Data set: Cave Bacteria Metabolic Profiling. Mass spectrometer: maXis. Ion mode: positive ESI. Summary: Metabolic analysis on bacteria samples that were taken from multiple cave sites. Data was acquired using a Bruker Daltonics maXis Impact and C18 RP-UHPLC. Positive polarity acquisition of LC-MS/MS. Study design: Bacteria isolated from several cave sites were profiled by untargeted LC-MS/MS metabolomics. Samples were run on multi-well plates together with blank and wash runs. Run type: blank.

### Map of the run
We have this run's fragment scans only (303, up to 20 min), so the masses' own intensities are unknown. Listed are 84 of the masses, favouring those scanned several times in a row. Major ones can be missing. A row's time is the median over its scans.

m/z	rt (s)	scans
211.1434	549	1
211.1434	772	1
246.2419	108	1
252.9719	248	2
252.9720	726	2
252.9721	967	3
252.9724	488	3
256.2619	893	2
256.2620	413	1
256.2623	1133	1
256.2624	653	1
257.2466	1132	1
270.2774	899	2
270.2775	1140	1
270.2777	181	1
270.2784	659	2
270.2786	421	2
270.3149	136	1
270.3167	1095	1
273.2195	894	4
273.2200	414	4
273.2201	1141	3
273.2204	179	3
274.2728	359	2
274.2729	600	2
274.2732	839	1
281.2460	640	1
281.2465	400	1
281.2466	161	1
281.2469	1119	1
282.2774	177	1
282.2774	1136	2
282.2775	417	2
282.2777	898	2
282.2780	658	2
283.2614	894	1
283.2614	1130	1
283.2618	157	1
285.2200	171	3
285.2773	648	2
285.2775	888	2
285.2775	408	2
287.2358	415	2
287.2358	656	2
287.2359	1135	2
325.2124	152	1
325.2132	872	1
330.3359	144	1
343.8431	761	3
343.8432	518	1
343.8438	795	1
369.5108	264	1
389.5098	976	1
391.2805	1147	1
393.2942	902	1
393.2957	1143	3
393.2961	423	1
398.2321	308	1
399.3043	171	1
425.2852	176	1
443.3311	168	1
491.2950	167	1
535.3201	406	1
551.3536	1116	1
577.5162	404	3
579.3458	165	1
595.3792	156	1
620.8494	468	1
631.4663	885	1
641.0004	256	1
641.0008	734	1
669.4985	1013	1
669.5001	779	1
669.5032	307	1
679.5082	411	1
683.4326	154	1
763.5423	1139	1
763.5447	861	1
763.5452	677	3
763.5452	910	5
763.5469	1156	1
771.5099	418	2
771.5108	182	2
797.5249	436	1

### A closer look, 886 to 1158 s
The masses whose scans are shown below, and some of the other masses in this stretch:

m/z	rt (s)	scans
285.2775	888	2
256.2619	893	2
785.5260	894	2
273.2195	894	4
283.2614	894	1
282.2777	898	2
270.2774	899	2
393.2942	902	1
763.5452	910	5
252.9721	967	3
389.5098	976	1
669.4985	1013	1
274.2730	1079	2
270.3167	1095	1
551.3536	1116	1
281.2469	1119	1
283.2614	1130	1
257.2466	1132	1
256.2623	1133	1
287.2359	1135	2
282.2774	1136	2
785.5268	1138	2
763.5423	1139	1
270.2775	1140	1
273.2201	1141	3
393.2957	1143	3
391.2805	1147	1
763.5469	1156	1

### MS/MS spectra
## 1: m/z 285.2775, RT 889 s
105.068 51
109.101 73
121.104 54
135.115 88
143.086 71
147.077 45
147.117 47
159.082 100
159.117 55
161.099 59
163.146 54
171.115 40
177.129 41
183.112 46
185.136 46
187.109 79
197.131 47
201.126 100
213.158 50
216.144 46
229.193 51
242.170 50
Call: Best ion formula, uncertain: C18H37O2+. A better scan would help confirm this.

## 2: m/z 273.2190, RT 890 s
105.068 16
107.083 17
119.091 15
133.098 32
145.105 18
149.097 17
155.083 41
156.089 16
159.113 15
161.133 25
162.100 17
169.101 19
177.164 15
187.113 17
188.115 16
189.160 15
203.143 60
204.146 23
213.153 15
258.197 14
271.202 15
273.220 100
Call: Composition C19H29O+; not identified further. A better scan would help confirm this. Much of the strong signal is not assigned to this ion.

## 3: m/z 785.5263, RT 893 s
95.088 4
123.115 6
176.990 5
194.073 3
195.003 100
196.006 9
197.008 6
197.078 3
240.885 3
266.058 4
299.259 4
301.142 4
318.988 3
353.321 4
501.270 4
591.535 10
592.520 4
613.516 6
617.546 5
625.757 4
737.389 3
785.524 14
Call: Likely formula C41H79O10P ([M+Na]+, ion C41H79NaO10P+). Likely class: Glycerophospholipids.
Peak assignments:
  785.524 = precursor
  195.003 = C3H9NaO6P+

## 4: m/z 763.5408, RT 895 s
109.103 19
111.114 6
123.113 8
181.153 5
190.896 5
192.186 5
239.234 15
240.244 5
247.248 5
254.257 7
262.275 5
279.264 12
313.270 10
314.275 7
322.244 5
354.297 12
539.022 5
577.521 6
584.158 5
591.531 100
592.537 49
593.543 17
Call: Likely formula C41H79O10P ([M+H]+, ion C41H80O10P+). Likely class: Glycerophospholipids.
Peak assignments:
  577.521 = C37H69O4+
  239.234 = C16H31O+
  109.103 = C8H13+

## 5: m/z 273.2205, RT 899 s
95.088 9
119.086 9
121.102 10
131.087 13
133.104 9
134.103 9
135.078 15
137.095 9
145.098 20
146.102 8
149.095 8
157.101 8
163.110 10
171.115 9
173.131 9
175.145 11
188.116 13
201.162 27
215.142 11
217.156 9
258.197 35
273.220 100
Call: Best ion formula, uncertain: C19H29O+.

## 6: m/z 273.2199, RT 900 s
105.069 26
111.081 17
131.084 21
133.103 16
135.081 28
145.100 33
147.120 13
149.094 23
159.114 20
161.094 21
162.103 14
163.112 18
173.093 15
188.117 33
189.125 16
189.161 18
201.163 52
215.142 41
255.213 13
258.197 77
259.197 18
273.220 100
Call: Composition C19H29O+; not identified further.
Peak assignments:
  273.220 = precursor
  255.213 = C19H27+
  215.142 = C15H19O+
  201.163 = C15H21+
  163.112 = C11H15O+
  145.100 = C11H13+
  135.081 = C9H11O+
  111.081 = C7H11O+
  105.069 = C8H9+

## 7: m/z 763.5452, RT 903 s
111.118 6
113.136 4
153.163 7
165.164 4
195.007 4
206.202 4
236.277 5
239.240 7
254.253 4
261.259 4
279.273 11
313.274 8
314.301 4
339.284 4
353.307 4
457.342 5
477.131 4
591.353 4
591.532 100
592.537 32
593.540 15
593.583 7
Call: Likely formula C41H79O10P ([M+H]+, ion C41H80O10P+). Likely class: Glycerophospholipids.
Peak assignments:
  457.342 = C26H50O4P+
  353.307 = C22H41O3+
  313.274 = C19H37O3+
  239.240 = C16H31O+
  165.164 = C12H21+
  153.163 = C11H21+
  111.118 = C8H15+

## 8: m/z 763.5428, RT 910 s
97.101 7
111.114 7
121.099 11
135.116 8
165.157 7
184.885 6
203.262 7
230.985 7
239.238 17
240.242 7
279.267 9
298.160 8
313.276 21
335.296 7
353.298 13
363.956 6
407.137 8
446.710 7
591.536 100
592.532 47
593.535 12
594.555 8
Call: Best ion formula, uncertain: C41H80O10P+.
Peak assignments:
  591.536 = C38H71O4+
  335.296 = C22H39O2+
  313.276 = C19H37O3+
  279.267 = C19H35O+
  239.238 = C16H31O+
  135.116 = C10H15+
  121.099 = C9H13+
  97.101 = C7H13+

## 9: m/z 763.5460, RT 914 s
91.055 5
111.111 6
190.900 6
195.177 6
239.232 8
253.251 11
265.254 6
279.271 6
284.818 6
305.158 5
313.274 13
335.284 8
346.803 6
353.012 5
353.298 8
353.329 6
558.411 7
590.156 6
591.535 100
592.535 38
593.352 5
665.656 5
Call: Likely formula C41H79O10P ([M+H]+, ion C41H80O10P+). Likely class: Glycerophospholipids.
Peak assignments:
  593.352 = C29H54O10P+
  591.535 = C38H71O4+
  313.274 = C19H37O3+
  305.158 = C14H25O7+
  279.271 = C19H35O+
  265.254 = C18H33O+
  253.251 = C17H33O+
  195.177 = C13H23O+
  91.055 = C7H7+

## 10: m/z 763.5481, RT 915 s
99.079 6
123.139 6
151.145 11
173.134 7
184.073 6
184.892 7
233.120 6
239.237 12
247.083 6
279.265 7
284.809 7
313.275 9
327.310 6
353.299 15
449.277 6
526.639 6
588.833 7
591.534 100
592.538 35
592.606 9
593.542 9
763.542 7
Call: Best ion formula, uncertain: C41H80O10P+.
Peak assignments:
  763.542 = precursor
  591.534 = C38H71O4+
  313.275 = C19H37O3+
  279.265 = C19H35O+
  247.083 = C10H15O7+
  239.237 = C16H31O+
  233.120 = C14H17O3+
  173.134 = C13H17+
  99.079 = C6H11O+

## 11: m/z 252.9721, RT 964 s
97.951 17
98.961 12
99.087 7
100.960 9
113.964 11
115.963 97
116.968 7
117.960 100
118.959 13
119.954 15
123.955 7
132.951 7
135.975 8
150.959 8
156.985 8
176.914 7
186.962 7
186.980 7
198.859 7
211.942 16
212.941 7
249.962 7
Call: Likely inorganic or metal-containing ion. A better scan would help confirm this.

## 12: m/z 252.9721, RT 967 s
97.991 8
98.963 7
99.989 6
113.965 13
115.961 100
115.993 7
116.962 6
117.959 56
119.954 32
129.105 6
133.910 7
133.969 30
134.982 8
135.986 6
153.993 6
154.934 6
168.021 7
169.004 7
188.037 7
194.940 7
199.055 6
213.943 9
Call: Likely inorganic or metal-containing ion. A better scan would help confirm this.

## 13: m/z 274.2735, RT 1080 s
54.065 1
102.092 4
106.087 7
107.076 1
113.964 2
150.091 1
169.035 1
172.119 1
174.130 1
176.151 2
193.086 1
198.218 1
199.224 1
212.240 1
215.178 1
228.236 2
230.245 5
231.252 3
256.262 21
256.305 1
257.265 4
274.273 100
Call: Likely formula C16H35NO2 ([M+H]+, ion C16H36NO2+).
Chance of each structure:
  0.09 Palmitic acid, CCCCCCCCCCCCCCCC(=O)O as [M+NH4]+
  0.03 Lauryldiethanolamine, CCCCCCCCCCCCN(CCO)CCO as [M+H]+
  0.88 not listed
Peak assignments:
  274.273 = precursor
  256.262 = C16H34NO+
  106.087 = C4H12NO2+
  102.092 = C5H12NO+

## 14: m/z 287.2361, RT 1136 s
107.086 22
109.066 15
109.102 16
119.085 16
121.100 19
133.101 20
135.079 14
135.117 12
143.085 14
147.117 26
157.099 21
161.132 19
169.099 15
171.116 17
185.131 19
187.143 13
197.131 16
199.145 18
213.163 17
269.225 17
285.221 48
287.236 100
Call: Composition C20H31O+; not identified further.
Peak assignments:
  287.236 = precursor
  269.225 = C20H29+
  213.163 = C16H21+
  185.131 = C14H17+
  171.116 = C13H15+
  161.132 = C12H17+
  147.117 = C11H15+
  143.085 = C11H11+
  135.117 = C10H15+
  135.079 = C9H11O+
  133.101 = C10H13+
  121.100 = C9H13+
  119.085 = C9H11+
  109.102 = C8H13+
  109.066 = C7H9O+
  107.086 = C8H11+

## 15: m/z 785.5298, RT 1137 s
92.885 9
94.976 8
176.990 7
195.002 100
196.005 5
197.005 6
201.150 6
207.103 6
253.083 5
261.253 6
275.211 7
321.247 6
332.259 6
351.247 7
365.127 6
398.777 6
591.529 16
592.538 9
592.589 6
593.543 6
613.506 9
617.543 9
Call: Best ion formula, uncertain: C41H79NaO10P+.
Peak assignments:
  207.103 = C12H15O3+
  201.150 = C11H21O3+
  195.002 = C3H9NaO6P+
  94.976 = C2NaO3+

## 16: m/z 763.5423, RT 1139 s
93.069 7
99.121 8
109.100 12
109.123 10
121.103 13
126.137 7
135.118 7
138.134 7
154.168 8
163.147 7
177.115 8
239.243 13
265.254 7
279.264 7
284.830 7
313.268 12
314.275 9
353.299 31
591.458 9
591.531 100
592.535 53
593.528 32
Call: Best ion formula, uncertain: C41H80O10P+.
Peak assignments:
  593.528 = C34H74O5P+
  265.254 = C18H33O+
  163.147 = C12H19+
  135.118 = C10H15+
  121.103 = C9H13+
  109.100 = C8H13+
  93.069 = C7H9+

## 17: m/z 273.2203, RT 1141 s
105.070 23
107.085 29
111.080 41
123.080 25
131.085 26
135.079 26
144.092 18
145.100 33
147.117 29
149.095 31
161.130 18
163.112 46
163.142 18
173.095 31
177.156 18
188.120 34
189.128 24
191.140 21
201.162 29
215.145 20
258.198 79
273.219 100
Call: Likely formula C19H28O ([M+H]+, ion C19H29O+).
Peak assignments:
  273.219 = precursor
  215.145 = C15H19O+
  201.162 = C15H21+
  189.128 = C13H17O+
  173.095 = C12H13O+
  163.112 = C11H15O+
  149.095 = C10H13O+
  147.117 = C11H15+
  145.100 = C11H13+
  135.079 = C9H11O+
  131.085 = C10H11+
  123.080 = C8H11O+
  111.080 = C7H11O+
  107.085 = C8H11+
  105.070 = C8H9+

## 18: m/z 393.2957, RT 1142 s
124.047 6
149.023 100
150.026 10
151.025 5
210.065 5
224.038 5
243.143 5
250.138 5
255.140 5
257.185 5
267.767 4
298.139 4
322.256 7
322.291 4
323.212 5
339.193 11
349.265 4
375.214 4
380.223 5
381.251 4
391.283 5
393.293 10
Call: Best ion formula, uncertain: C22H42NaO4+. A better scan would help confirm this.

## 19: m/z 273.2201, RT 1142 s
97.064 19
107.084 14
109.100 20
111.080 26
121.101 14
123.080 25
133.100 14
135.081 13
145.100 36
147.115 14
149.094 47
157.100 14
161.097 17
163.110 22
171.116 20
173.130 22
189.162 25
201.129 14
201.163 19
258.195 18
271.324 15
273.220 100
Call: Best ion formula, uncertain: C19H29O+.
Peak assignments:
  273.220 = precursor
  201.163 = C15H21+
  201.129 = C14H17O+
  189.162 = C14H21+
  171.116 = C13H15+
  163.110 = C11H15O+
  161.097 = C11H13O+
  157.100 = C12H13+
  149.094 = C10H13O+
  147.115 = C11H15+
  145.100 = C11H13+
  135.081 = C9H11O+
  133.100 = C10H13+
  123.080 = C8H11O+
  121.101 = C9H13+
  111.080 = C7H11O+
  109.100 = C8H13+
  97.064 = C6H9O+

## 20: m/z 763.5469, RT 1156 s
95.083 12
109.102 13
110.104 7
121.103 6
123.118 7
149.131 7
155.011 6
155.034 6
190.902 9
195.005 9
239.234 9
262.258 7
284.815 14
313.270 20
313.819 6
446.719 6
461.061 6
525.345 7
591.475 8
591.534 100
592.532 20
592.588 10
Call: Likely formula C41H79O10P ([M+H]+, ion C41H80O10P+). Likely class: Glycerophospholipids.
Peak assignments:
  591.534 = C38H71O4+
  591.475 = C33H68O6P+
  195.005 = C5H8O6P+
  155.034 = C7H7O4+
  149.131 = C11H17+
  123.118 = C9H15+
  121.103 = C9H13+
  109.102 = C8H13+

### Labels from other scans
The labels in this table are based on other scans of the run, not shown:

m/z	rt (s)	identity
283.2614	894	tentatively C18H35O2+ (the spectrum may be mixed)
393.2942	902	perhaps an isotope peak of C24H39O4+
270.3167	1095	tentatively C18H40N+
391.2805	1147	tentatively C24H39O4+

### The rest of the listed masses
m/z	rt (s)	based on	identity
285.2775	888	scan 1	tentatively C18H37O2+
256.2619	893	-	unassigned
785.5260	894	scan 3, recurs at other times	probably C41H79O10P [M+Na]+ (perhaps background, or a peak's tail)
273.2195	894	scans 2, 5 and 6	probably C19H29O+ (the spectrum may be mixed)
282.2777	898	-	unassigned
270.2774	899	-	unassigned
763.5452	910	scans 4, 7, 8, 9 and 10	probably C41H79O10P [M+H]+
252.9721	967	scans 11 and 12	probably an inorganic or metal-containing ion
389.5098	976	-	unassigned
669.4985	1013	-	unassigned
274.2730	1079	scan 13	probably C16H35NO2 [M+H]+
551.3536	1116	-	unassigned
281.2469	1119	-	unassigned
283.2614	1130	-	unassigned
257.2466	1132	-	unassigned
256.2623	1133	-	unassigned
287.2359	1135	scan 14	C20H31O+
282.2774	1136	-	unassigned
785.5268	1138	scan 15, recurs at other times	tentatively C41H79NaO10P+ (perhaps background, or a peak's tail)
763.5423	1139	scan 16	tentatively C41H80O10P+
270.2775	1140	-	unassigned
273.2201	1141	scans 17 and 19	probably C19H28O [M+H]+
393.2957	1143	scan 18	tentatively C22H42NaO4+
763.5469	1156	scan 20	probably C41H79O10P [M+H]+